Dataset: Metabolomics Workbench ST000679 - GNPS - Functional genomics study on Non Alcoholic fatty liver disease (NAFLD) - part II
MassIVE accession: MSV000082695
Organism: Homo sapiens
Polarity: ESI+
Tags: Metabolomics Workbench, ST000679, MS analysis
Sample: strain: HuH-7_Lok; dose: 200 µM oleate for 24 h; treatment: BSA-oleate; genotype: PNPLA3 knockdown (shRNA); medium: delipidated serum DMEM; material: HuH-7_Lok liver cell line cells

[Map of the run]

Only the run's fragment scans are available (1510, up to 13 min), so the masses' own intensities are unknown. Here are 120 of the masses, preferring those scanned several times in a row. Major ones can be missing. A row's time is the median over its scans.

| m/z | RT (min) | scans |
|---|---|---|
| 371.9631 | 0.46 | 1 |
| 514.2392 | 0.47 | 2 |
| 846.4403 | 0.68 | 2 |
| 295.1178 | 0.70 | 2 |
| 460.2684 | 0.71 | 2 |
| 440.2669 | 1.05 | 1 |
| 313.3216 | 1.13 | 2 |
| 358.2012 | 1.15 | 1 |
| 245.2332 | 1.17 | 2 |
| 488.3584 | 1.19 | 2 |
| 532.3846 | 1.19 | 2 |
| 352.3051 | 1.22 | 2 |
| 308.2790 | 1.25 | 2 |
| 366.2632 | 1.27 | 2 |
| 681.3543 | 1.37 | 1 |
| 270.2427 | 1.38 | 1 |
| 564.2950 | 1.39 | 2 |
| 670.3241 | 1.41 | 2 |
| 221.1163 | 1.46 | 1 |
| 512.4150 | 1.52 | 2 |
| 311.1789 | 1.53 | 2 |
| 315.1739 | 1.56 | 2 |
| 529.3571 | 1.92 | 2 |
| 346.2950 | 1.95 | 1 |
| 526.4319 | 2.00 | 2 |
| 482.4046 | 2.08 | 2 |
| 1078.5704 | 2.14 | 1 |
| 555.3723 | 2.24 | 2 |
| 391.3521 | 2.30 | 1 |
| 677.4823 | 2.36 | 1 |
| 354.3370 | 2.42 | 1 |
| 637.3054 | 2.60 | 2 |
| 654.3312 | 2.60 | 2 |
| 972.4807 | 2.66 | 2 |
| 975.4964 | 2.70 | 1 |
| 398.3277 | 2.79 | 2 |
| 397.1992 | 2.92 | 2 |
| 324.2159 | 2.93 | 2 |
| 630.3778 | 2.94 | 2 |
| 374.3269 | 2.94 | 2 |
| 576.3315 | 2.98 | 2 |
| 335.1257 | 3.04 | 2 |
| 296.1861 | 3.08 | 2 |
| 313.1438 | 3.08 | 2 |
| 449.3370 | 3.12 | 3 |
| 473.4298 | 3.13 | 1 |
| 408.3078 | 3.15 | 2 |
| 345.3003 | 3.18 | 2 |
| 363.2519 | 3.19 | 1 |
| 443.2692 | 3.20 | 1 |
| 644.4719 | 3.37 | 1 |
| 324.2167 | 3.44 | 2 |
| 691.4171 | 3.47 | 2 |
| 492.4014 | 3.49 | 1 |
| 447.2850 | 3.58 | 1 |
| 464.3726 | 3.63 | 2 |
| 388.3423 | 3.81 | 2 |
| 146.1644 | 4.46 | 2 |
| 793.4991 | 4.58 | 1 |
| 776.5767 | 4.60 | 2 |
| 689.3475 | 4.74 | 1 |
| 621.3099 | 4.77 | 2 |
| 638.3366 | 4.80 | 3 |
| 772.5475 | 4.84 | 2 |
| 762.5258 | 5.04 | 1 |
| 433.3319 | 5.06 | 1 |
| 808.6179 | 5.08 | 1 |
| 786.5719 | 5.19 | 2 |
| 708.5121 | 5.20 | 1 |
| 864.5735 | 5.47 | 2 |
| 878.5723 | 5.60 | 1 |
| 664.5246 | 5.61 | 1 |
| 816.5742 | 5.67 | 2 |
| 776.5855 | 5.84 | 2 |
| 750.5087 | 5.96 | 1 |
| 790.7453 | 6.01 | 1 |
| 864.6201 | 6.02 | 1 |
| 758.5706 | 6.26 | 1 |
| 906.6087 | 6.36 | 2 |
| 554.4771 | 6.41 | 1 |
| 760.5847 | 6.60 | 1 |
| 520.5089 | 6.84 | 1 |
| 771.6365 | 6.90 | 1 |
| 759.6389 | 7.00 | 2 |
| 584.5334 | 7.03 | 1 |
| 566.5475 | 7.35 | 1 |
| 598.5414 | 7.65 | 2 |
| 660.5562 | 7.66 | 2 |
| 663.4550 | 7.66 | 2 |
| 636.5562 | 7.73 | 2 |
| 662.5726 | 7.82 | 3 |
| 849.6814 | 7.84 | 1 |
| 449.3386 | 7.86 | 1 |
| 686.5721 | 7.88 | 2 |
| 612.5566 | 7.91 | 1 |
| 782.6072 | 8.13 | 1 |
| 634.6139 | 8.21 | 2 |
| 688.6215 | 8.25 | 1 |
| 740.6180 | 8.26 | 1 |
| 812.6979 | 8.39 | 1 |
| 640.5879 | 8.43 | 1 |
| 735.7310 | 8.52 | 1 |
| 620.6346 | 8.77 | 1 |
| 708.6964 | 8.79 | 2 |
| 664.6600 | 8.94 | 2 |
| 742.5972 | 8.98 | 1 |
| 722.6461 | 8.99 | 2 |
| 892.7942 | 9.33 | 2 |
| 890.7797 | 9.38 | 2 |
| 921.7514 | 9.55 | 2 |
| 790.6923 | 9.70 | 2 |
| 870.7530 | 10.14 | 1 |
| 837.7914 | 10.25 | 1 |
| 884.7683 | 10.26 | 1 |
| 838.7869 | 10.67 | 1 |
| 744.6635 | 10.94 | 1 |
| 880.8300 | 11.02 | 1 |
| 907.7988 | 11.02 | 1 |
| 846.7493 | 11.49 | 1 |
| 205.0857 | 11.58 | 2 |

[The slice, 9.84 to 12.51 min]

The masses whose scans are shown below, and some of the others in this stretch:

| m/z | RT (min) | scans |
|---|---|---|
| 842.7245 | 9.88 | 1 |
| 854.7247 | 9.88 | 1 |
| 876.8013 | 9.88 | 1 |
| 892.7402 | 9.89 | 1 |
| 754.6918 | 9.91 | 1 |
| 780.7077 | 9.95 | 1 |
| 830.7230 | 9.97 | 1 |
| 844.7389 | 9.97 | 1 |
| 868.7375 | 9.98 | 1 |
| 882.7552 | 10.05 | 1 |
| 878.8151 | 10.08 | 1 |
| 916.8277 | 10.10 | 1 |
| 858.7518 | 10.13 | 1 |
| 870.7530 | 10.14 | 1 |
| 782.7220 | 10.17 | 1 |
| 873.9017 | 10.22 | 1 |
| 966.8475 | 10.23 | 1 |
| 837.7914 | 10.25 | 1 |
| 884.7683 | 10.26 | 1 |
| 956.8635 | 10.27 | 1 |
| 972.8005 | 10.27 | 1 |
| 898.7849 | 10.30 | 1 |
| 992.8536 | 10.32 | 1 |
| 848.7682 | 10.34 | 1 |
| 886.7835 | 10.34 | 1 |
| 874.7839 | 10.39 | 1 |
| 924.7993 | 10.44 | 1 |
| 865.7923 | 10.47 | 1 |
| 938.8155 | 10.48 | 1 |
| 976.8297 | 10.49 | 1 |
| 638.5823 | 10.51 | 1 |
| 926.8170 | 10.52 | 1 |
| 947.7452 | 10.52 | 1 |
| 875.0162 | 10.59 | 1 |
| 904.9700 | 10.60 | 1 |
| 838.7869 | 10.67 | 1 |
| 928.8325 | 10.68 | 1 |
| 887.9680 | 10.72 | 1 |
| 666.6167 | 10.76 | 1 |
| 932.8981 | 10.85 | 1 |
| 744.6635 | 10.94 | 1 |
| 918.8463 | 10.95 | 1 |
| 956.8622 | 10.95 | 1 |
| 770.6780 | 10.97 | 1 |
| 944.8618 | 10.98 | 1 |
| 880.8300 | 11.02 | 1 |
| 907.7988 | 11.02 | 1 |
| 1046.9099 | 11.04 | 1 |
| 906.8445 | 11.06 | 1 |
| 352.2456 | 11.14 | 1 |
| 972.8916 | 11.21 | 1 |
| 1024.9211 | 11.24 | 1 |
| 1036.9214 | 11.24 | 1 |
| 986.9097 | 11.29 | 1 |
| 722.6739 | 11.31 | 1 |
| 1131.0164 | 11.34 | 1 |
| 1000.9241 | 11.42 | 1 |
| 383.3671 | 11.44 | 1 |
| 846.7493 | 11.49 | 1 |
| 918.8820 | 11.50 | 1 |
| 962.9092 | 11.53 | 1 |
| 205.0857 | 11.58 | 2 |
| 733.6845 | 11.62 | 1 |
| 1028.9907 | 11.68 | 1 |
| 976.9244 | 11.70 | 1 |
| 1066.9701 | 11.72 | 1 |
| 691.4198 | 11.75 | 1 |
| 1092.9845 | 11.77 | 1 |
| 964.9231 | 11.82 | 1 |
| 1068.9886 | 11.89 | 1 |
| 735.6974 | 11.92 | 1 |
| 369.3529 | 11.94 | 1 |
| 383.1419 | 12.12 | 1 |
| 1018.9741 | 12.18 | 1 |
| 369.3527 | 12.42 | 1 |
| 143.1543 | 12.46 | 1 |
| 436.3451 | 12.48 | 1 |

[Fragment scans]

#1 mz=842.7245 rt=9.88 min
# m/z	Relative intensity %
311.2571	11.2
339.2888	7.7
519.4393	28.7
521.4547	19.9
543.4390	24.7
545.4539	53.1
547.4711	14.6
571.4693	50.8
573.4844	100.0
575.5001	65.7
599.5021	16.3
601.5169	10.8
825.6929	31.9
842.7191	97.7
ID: [M+NH4]+ of TG 50:5, C53H92O6 (rule-based lipid annotation). Only the total of carbons and double bonds is known.
Peak assignments: m/z 311.2571 C19H35O3+ | m/z 339.2888 C21H39O3+ | m/z 519.4393 C33H59O4+ | m/z 521.4547 C33H61O4+ | m/z 543.4390 C35H59O4+ | m/z 545.4539 C35H61O4+ | m/z 547.4711 C35H63O4+ | m/z 571.4693 C37H63O4+ | m/z 573.4844 C37H65O4+ | m/z 575.5001 C37H67O4+ | m/z 599.5021 C39H67O4+ | m/z 601.5169 C39H69O4+ | m/z 825.6929 C53H93O6+ | m/z 842.7191 C53H96NO6+ precursor

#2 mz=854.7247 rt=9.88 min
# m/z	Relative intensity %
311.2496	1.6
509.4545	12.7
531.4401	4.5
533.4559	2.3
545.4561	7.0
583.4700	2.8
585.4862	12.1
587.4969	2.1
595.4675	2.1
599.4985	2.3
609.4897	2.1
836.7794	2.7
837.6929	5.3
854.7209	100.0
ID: Level 3: TG 51:6 | C54H92O6 | [M+NH4]+.
Peak assignments: m/z 509.4545 C32H61O4+ | m/z 531.4401 C34H59O4+ | m/z 533.4559 C34H61O4+ | m/z 545.4561 C35H61O4+ | m/z 583.4700 C38H63O4+ | m/z 585.4862 C38H65O4+ | m/z 609.4897 C40H65O4+ | m/z 837.6929 C54H93O6+ | m/z 854.7209 C54H96NO6+ precursor

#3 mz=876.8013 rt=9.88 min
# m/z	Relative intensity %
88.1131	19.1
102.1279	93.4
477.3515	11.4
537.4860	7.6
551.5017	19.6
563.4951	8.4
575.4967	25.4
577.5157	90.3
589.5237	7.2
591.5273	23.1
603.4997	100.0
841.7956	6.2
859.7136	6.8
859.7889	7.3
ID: Ion formula probably C55H106NO6+. Estimated probability 0.85. Class: Glycerolipids. This scan alone may not settle the call.
Peak assignments: m/z 537.4860 C34H65O4+ | m/z 551.5017 C35H67O4+ | m/z 577.5157 C37H69O4+

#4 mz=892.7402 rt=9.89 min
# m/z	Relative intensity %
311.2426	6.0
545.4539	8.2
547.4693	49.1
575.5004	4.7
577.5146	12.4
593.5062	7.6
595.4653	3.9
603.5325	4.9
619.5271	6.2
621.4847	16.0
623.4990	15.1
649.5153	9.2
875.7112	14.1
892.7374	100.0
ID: Level 3: TG 54:8 | C57H94O6 | [M+NH4]+. Only the total of carbons and double bonds is known.
Peak assignments: m/z 545.4539 C35H61O4+ | m/z 547.4693 C35H63O4+ | m/z 575.5004 C37H67O4+ | m/z 603.5325 C39H71O4+ | m/z 619.5271 C39H71O5+ | m/z 621.4847 C41H65O4+ | m/z 649.5153 C43H69O4+ | m/z 875.7112 C57H95O6+ | m/z 892.7374 C57H98NO6+ precursor

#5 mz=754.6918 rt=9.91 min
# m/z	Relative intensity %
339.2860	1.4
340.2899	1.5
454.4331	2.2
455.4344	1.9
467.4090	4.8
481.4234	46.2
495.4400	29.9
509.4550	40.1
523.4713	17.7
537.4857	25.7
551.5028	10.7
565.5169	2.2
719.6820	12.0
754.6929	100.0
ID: Ion formula C46H92NO6+; adduct and structure open. Estimated probability 1.00. Class: Glycerolipids.
Peak assignments: m/z 467.4090 C29H55O4+ | m/z 481.4234 C30H57O4+ | m/z 495.4400 C31H59O4+ | m/z 509.4550 C32H61O4+ | m/z 523.4713 C33H63O4+ | m/z 537.4857 C34H65O4+ | m/z 551.5028 C35H67O4+ | m/z 565.5169 C36H69O4+ | m/z 754.6929 C46H92NO6+ precursor

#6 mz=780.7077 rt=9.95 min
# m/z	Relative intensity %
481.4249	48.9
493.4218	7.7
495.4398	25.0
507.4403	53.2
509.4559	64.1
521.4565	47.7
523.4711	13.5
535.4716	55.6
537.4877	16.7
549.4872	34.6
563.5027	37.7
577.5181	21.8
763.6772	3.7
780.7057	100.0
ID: Lipid: TG 45:1 (C48H90O6, [M+NH4]+).
Peak assignments: m/z 481.4249 C30H57O4+ | m/z 495.4398 C31H59O4+ | m/z 507.4403 C32H59O4+ | m/z 509.4559 C32H61O4+ | m/z 521.4565 C33H61O4+ | m/z 523.4711 C33H63O4+ | m/z 535.4716 C34H63O4+ | m/z 537.4877 C34H65O4+ | m/z 549.4872 C35H65O4+ | m/z 563.5027 C36H67O4+ | m/z 577.5181 C37H69O4+ | m/z 763.6772 C48H91O6+ | m/z 780.7057 C48H94NO6+ precursor

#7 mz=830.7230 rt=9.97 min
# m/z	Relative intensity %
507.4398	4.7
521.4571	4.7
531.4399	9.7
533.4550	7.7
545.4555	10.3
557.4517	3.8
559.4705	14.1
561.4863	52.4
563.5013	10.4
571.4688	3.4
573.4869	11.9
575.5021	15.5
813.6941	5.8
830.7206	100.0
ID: Lipid: TG 49:4 (C52H92O6, [M+NH4]+). Sum composition; the individual chains are not resolved.
Peak assignments: m/z 507.4398 C32H59O4+ | m/z 521.4571 C33H61O4+ | m/z 531.4399 C34H59O4+ | m/z 533.4550 C34H61O4+ | m/z 545.4555 C35H61O4+ | m/z 559.4705 C36H63O4+ | m/z 561.4863 C36H65O4+ | m/z 563.5013 C36H67O4+ | m/z 571.4688 C37H63O4+ | m/z 573.4869 C37H65O4+ | m/z 575.5021 C37H67O4+ | m/z 813.6941 C52H93O6+ | m/z 830.7206 C52H96NO6+ precursor

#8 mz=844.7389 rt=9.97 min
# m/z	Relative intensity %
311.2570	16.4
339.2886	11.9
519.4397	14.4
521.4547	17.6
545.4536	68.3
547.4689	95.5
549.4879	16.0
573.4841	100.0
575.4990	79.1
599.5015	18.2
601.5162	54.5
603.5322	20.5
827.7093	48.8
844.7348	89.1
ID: Lipid: TG 50:4 (C53H94O6, [M+NH4]+). Only the total of carbons and double bonds is known.
Peak assignments: m/z 311.2570 C19H35O3+ | m/z 339.2886 C21H39O3+ | m/z 519.4397 C33H59O4+ | m/z 521.4547 C33H61O4+ | m/z 545.4536 C35H61O4+ | m/z 547.4689 C35H63O4+ | m/z 549.4879 C35H65O4+ | m/z 599.5015 C39H67O4+ | m/z 601.5162 C39H69O4+ | m/z 603.5322 C39H71O4+ | m/z 827.7093 C53H95O6+ | m/z 844.7348 C53H98NO6+ precursor

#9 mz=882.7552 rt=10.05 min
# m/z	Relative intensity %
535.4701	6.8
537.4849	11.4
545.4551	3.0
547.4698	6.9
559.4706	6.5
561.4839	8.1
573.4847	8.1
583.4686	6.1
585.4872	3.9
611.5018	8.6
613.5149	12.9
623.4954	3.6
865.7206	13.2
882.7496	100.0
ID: Ion formula probably C56H100NO6+. Estimated probability 0.86.
Peak assignments: m/z 535.4701 C34H63O4+ | m/z 537.4849 C34H65O4+ | m/z 545.4551 C35H61O4+ | m/z 547.4698 C35H63O4+ | m/z 559.4706 C36H63O4+ | m/z 573.4847 C37H65O4+ | m/z 583.4686 C38H63O4+ | m/z 585.4872 C38H65O4+ | m/z 611.5018 C40H67O4+ | m/z 882.7496 C56H100NO6+ precursor

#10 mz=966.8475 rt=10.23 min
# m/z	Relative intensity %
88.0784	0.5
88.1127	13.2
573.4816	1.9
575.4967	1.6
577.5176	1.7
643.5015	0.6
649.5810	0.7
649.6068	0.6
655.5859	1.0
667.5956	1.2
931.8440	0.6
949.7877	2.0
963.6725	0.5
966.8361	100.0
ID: Ion formula probably C62H112NO6+. Estimated probability 0.53.
Peak assignments: m/z 577.5176 C37H69O4+ | m/z 655.5859 C40H79O6+

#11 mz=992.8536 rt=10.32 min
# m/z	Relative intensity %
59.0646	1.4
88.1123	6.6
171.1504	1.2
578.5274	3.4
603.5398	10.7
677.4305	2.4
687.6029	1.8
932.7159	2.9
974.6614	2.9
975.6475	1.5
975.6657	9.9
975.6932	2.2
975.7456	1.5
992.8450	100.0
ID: Ion formula probably C64H112NO6+. What was isolated is the M+2 isotope of that ion.

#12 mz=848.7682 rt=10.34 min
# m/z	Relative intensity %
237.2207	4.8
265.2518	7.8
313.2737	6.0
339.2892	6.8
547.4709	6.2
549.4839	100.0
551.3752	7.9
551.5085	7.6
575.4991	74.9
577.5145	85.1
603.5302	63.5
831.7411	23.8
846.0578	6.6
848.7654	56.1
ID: Level 3: TG 50:2 | C53H98O6 | [M+NH4]+. Only the total of carbons and double bonds is known.
Peak assignments: m/z 237.2207 C16H29O+ | m/z 265.2518 C18H33O+ | m/z 313.2737 C19H37O3+ | m/z 339.2892 C21H39O3+ | m/z 547.4709 C35H63O4+ | m/z 831.7411 C53H99O6+ | m/z 848.7654 C53H102NO6+ precursor

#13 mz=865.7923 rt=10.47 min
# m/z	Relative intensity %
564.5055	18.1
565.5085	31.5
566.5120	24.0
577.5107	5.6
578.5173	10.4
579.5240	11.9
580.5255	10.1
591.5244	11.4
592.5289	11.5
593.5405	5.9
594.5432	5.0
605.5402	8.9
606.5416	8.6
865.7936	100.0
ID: Ion formula probably C53H105N2O6+. This ion alone may not settle the call. Estimated probability 0.71.
Peak assignments: m/z 566.5120 C35H68NO4+ | m/z 578.5173 C36H68NO4+ | m/z 591.5244 C37H69NO4+• | m/z 592.5289 C37H70NO4+ | m/z 594.5432 C37H72NO4+ | m/z 605.5402 C38H71NO4+• | m/z 865.7936 C53H105N2O6+ precursor

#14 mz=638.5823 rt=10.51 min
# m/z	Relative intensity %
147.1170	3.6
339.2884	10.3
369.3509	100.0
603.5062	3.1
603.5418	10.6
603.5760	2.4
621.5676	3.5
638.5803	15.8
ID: Formula: undetermined. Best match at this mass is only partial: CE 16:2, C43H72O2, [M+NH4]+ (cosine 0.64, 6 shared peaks).

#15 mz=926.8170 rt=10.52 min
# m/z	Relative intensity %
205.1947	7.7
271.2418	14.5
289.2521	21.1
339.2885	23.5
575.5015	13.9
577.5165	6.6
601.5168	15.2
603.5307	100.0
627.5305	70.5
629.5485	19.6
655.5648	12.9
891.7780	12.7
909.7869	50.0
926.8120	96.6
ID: triacylglycerol; TG 56:5; C59H104O6; [M+NH4]+.
Peak assignments: m/z 205.1947 C15H25+ | m/z 271.2418 C20H31+ | m/z 289.2521 C20H33O+ | m/z 339.2885 C21H39O3+ | m/z 575.5015 C37H67O4+ | m/z 577.5165 C37H69O4+ | m/z 601.5168 C39H69O4+ | m/z 629.5485 C41H73O4+ | m/z 655.5648 C43H75O4+ | m/z 891.7780 C59H103O5+ | m/z 909.7869 C59H105O6+ | m/z 926.8120 C59H108NO6+ precursor

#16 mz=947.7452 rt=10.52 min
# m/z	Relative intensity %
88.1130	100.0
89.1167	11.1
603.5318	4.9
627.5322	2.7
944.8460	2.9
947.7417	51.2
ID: Elutes with scan 15, and together they fit one molecule, C59H104O6, as [M+NH4]+ there and [M+K]+ here. That would make the ion C59H104KO6+.

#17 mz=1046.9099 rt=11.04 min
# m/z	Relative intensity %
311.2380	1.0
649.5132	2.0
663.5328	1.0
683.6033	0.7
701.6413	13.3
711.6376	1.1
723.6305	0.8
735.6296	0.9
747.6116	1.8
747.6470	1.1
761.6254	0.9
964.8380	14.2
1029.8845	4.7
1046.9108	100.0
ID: Ion formula probably C68H120NO6+. Estimated probability 0.89. Class: Glycerolipids.
Peak assignments: m/z 311.2380 C22H31O+ | m/z 663.5328 C44H71O4+ | m/z 701.6413 C46H85O4+ | m/z 723.6305 C48H83O4+ | m/z 735.6296 C49H83O4+ | m/z 747.6116 C49H81NO4+• | m/z 747.6470 C47H87O6+ | m/z 964.8380 C62H110NO6+ | m/z 1029.8845 C68H117O6+ | m/z 1046.9108 C68H120NO6+ precursor

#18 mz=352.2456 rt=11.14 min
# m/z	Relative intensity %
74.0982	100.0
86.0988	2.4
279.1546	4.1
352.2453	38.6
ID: Ion formula probably C20H34NO4+. This scan alone may not settle the call.

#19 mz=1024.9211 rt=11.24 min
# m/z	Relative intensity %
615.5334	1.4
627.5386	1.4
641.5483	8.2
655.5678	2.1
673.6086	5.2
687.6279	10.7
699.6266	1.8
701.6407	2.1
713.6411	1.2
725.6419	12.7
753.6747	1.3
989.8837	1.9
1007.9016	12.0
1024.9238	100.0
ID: Ion formula probably C66H122NO6+.
Peak assignments: m/z 615.5334 C40H71O4+ | m/z 627.5386 C41H71O4+ | m/z 641.5483 C42H73O4+ | m/z 655.5678 C43H75O4+ | m/z 687.6279 C45H83O4+ | m/z 699.6266 C46H83O4+ | m/z 701.6407 C46H85O4+ | m/z 713.6411 C47H85O4+ | m/z 725.6419 C48H85O4+ | m/z 753.6747 C50H89O4+ | m/z 989.8837 C66H117O5+ | m/z 1007.9016 C66H119O6+ | m/z 1024.9238 C66H122NO6+ precursor

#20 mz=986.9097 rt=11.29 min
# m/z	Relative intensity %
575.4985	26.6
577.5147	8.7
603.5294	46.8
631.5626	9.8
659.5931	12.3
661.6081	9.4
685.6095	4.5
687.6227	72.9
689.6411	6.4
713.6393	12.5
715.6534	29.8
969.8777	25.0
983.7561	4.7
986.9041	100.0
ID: Ion formula probably C63H120NO6+. This spectrum alone may not be enough to confirm it.

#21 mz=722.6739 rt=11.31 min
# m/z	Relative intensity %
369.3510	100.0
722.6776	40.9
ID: Tentatively the lipid CE 22:2 (C49H84O2, [M+NH4]+). Estimated probability 0.52.
Peak assignments: m/z 369.3510 C27H45+ | m/z 722.6776 C49H88NO2+ precursor

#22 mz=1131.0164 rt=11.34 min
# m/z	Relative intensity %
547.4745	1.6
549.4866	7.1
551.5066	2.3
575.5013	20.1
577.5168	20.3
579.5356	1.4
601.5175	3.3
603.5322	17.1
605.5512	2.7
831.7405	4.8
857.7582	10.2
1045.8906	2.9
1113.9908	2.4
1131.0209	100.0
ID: Likely formula C71H132O8 ([M+NH4]+, ion C71H136NO8+).

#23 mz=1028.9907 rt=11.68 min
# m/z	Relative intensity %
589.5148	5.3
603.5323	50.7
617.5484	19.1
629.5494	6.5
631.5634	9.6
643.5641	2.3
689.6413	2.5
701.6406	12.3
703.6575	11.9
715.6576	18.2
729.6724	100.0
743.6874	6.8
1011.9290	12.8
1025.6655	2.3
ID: Ion formula probably C67H130NO5+.
Peak assignments: m/z 603.5323 C39H71O4+ | m/z 617.5484 C40H73O4+ | m/z 631.5634 C41H75O4+ | m/z 701.6406 C46H85O4+ | m/z 703.6575 C46H87O4+ | m/z 715.6576 C47H87O4+ | m/z 729.6724 C48H89O4+ | m/z 743.6874 C49H91O4+

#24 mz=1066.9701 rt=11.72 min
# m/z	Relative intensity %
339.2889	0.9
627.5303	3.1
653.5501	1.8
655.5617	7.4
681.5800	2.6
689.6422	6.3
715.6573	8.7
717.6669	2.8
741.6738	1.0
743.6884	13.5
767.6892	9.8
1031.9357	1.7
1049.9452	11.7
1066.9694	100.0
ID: Ion formula probably C69H128NO6+. Estimated probability 0.74.
Peak assignments: m/z 339.2889 C21H39O3+ | m/z 653.5501 C43H73O4+ | m/z 681.5800 C45H77O4+ | m/z 689.6422 C45H85O4+ | m/z 715.6573 C47H87O4+ | m/z 717.6669 C46H87NO4+• | m/z 741.6738 C49H89O4+ | m/z 743.6884 C49H91O4+ | m/z 767.6892 C51H91O4+ | m/z 1031.9357 C69H123O5+ | m/z 1049.9452 C69H125O6+ | m/z 1066.9694 C69H128NO6+ precursor

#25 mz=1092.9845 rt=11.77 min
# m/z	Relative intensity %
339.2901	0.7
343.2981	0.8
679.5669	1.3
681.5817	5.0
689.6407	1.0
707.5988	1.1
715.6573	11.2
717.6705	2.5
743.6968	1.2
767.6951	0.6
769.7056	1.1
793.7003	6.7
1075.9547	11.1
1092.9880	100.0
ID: Likely formula C71H126O6 ([M+NH4]+, ion C71H130NO6+).

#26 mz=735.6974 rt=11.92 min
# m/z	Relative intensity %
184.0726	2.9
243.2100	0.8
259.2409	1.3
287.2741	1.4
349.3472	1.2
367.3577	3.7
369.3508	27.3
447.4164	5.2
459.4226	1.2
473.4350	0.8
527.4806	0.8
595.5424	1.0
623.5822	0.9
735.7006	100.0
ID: Probably CE 24:1, C51H90O2, as [M+H]+. Estimated probability 0.73.
Peak assignments: m/z 259.2409 C19H31+ | m/z 287.2741 C21H35+ | m/z 349.3472 C24H45O+ | m/z 367.3577 C24H47O2+ | m/z 369.3508 C27H45+ | m/z 459.4226 C31H55O2+ | m/z 735.7006 C51H91O2+ precursor

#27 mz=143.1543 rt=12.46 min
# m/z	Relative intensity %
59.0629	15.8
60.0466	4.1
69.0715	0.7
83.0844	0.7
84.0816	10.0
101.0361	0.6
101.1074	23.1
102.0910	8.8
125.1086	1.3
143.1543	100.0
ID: Likely formula C8H18N2 ([M+H]+, ion C8H19N2+). Estimated probability 0.87. Class: Organonitrogen compounds.
Peak assignments: m/z 84.0816 C5H10N+ | m/z 101.1074 C5H13N2+ | m/z 143.1543 C8H19N2+ precursor
Possible structures for C8H18N2 [M+H]+ (probability): N,N'-di(propan-2-yl)ethene-1,2-diamine, CC(C)NC=CNC(C)C 0.06 | N,N'-di(propan-2-yl)ethanimidamide, CC(=NC(C)C)NC(C)C 0.06 | other 0.88

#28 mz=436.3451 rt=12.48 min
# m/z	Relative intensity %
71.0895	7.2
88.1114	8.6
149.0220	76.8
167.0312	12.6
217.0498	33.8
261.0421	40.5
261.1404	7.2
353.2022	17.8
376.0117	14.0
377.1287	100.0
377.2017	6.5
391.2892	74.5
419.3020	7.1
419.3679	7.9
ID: Losses from the precursor: C2H7N to 391.2892. Fragments with one fitting formula: 88.1114 C5H14N+. Formula: undetermined. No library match.

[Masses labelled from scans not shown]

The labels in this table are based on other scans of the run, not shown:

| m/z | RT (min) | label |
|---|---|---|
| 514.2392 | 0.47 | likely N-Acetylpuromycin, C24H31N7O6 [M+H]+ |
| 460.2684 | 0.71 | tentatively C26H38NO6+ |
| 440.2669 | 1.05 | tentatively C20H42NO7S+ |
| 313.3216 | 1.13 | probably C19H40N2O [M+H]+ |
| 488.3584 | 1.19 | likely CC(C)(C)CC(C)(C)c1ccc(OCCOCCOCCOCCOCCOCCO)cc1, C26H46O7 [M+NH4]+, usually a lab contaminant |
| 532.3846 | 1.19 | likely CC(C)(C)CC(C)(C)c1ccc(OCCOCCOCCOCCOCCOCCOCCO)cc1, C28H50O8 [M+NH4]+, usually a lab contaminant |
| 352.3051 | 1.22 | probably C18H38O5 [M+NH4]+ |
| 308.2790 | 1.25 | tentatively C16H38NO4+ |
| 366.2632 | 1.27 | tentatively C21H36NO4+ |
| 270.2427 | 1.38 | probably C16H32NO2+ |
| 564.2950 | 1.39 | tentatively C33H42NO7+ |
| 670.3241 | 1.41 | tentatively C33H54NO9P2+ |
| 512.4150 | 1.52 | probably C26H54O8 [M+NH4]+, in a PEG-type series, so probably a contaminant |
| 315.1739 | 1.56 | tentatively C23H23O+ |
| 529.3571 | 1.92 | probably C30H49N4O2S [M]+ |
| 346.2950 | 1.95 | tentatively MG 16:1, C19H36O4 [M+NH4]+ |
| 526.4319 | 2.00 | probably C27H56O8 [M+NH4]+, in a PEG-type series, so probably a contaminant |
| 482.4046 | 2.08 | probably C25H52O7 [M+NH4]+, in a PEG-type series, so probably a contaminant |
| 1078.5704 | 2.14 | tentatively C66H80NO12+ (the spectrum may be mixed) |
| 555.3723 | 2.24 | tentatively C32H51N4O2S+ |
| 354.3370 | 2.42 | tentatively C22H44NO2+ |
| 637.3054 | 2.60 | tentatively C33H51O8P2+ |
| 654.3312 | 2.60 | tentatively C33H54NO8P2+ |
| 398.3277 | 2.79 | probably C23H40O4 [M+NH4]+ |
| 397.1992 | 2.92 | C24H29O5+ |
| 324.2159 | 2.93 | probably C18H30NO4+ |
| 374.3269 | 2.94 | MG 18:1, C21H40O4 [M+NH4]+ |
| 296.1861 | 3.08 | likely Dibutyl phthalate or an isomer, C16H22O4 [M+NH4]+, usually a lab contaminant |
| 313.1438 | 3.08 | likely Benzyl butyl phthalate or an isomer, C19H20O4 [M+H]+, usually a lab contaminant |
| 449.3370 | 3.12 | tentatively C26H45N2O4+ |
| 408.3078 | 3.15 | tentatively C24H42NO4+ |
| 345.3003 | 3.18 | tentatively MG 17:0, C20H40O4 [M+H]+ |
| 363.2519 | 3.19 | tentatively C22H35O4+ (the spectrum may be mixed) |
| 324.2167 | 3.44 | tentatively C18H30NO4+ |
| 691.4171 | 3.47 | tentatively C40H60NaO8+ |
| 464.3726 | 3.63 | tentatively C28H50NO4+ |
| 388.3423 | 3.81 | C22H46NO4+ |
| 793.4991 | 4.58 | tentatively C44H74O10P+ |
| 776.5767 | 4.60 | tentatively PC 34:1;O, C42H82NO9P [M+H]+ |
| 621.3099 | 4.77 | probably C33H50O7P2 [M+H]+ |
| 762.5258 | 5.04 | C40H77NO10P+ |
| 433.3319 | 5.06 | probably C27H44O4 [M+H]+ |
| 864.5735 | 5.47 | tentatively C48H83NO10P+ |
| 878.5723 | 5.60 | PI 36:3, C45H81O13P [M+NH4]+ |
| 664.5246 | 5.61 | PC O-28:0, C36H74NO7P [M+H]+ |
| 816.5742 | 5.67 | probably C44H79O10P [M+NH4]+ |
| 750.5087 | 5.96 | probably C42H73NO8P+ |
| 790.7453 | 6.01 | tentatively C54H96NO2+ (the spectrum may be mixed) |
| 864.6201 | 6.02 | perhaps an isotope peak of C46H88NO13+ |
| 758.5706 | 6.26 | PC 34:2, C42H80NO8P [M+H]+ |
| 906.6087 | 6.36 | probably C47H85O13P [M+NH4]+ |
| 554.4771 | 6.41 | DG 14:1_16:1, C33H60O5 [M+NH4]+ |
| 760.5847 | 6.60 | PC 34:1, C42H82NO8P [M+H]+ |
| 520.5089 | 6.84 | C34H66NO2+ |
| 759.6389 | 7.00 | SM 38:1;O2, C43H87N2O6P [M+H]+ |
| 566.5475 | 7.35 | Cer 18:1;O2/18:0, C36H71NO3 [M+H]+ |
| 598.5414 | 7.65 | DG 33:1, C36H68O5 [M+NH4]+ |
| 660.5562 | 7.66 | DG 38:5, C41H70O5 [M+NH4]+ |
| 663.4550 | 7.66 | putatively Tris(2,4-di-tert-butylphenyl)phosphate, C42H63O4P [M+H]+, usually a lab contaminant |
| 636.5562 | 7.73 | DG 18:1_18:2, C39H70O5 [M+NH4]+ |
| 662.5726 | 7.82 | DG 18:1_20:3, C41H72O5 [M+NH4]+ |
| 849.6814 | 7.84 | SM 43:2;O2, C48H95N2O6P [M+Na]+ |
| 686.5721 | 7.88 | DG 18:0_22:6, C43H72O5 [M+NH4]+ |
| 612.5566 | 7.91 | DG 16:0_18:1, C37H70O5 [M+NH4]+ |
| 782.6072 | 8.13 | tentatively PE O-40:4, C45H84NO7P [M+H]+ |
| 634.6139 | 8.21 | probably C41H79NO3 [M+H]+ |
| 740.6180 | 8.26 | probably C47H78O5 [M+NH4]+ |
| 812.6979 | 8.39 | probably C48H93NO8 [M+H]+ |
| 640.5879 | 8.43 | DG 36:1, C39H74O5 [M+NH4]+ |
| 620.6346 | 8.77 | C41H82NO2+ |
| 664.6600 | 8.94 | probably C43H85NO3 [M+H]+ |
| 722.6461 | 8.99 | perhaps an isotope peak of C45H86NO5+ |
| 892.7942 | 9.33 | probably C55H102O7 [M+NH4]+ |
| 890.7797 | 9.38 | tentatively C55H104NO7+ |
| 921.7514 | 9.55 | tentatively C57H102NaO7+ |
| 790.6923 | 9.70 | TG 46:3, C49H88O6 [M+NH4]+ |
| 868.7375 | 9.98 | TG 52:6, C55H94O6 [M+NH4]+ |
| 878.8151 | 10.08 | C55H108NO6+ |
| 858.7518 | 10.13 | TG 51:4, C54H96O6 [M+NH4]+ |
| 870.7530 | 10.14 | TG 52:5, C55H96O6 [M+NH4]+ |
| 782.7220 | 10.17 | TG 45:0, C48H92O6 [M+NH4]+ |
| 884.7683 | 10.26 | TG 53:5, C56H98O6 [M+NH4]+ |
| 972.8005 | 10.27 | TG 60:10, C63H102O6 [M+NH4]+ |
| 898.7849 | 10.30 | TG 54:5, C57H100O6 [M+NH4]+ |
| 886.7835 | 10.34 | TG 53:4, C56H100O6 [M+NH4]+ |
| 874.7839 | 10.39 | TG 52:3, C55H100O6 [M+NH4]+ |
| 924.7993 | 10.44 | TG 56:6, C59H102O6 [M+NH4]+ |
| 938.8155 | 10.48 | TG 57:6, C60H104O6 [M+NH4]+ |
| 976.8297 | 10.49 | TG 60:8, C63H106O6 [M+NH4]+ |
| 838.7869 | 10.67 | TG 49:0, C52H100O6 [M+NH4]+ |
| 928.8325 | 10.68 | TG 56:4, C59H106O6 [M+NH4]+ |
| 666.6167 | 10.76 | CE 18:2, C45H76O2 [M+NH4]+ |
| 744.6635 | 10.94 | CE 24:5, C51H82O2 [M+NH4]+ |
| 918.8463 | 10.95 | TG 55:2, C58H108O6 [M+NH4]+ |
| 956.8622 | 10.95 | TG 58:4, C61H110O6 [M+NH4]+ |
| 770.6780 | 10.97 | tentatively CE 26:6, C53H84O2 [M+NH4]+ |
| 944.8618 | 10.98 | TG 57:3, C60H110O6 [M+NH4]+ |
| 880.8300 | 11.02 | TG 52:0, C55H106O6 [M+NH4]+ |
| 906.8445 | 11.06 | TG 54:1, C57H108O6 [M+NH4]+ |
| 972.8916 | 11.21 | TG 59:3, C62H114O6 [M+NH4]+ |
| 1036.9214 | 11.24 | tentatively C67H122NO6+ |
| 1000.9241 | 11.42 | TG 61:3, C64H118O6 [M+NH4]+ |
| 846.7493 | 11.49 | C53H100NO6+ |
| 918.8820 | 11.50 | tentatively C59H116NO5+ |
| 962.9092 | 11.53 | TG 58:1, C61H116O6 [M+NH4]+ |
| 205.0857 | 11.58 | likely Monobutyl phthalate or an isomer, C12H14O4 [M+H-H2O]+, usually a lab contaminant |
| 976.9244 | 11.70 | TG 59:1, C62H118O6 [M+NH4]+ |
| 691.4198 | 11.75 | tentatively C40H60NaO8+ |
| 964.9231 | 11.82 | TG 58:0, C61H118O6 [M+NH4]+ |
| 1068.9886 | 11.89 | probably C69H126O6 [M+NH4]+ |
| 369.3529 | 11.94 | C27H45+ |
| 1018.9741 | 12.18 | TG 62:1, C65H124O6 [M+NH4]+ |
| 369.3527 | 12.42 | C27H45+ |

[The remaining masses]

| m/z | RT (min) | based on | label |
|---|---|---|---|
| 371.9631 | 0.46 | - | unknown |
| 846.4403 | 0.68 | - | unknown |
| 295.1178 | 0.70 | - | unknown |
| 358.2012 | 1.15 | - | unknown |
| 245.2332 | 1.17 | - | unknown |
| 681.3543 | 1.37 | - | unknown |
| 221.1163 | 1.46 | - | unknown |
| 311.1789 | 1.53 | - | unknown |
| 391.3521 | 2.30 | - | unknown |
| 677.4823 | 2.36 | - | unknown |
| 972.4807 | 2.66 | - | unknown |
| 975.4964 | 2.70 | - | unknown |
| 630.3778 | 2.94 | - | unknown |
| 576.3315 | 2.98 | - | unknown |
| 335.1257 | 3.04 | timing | probably [M+Na]+ of the molecule that gives 313.1438 (likely Benzyl butyl phthalate or an isomer), usually a lab contaminant |
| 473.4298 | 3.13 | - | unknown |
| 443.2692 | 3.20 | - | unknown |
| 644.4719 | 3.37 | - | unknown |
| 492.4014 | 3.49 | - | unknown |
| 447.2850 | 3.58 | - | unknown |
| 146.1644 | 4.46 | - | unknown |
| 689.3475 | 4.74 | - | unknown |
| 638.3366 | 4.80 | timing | probably [M+NH4]+ of the molecule that gives 621.3099 (C33H50O7P2) |
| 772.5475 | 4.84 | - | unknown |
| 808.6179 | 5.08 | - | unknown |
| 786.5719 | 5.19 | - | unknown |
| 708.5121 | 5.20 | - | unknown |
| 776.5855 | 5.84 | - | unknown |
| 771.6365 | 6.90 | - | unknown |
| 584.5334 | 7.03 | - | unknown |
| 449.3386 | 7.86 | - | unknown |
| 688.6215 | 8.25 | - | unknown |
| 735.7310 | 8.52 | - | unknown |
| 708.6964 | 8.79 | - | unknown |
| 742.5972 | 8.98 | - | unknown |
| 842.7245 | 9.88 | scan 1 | TG 50:5, C53H92O6 [M+NH4]+ |
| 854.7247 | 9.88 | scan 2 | TG 51:6, C54H92O6 [M+NH4]+ |
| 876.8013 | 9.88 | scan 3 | tentatively C55H106NO6+ |
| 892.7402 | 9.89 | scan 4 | TG 54:8, C57H94O6 [M+NH4]+ |
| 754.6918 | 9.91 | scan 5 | C46H92NO6+ |
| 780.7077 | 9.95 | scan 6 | TG 45:1, C48H90O6 [M+NH4]+ |
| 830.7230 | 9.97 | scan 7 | TG 49:4, C52H92O6 [M+NH4]+ |
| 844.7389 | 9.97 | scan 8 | TG 50:4, C53H94O6 [M+NH4]+ |
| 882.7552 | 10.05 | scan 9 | tentatively C56H100NO6+ |
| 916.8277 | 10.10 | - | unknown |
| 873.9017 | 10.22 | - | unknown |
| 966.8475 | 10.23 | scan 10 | tentatively C62H112NO6+ |
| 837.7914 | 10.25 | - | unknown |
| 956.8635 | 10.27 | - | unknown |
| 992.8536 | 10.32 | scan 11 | perhaps an isotope peak of C64H112NO6+ |
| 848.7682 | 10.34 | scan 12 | TG 50:2, C53H98O6 [M+NH4]+ |
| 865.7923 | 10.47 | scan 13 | tentatively C53H105N2O6+ |
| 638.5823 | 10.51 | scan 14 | unknown |
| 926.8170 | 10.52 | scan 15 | TG 56:5, C59H104O6 [M+NH4]+ |
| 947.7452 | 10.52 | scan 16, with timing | probably [M+K]+ of the molecule that gives 926.8170 (TG 56:5) |
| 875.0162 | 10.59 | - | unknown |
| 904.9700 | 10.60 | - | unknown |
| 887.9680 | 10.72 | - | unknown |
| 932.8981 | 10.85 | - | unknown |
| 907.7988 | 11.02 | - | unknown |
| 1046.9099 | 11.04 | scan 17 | tentatively C68H120NO6+ |
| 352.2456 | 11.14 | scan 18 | tentatively C20H34NO4+ |
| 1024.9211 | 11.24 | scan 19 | tentatively C66H122NO6+ |
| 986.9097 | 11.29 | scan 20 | tentatively C63H120NO6+ |
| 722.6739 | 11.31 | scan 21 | tentatively CE 22:2, C49H84O2 [M+NH4]+ |
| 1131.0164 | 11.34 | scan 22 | probably C71H132O8 [M+NH4]+ |
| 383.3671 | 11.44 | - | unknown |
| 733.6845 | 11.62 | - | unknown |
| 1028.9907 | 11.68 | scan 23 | tentatively C67H130NO5+ |
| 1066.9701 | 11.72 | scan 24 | tentatively C69H128NO6+ |
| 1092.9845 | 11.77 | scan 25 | probably C71H126O6 [M+NH4]+ |
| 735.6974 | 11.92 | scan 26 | likely CE 24:1, C51H90O2 [M+H]+ |
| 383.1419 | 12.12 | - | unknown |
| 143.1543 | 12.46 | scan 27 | probably C8H18N2 [M+H]+ |
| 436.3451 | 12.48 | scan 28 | unknown |

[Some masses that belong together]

- At 3.08 min, 2 masses probably come from one molecule, likely Benzyl butyl phthalate or an isomer (C19H20O4), usually a lab contaminant: 313.1438 [M+H]+ and 335.1257 [M+Na]+.
- At 4.77 min, 2 masses probably come from one molecule, C33H50O7P2: 621.3099 [M+H]+ and 638.3366 [M+NH4]+.
- At 10.52 min, 2 masses probably come from one molecule, TG 56:5 (C59H104O6): 926.8170 [M+NH4]+ and 947.7452 [M+K]+.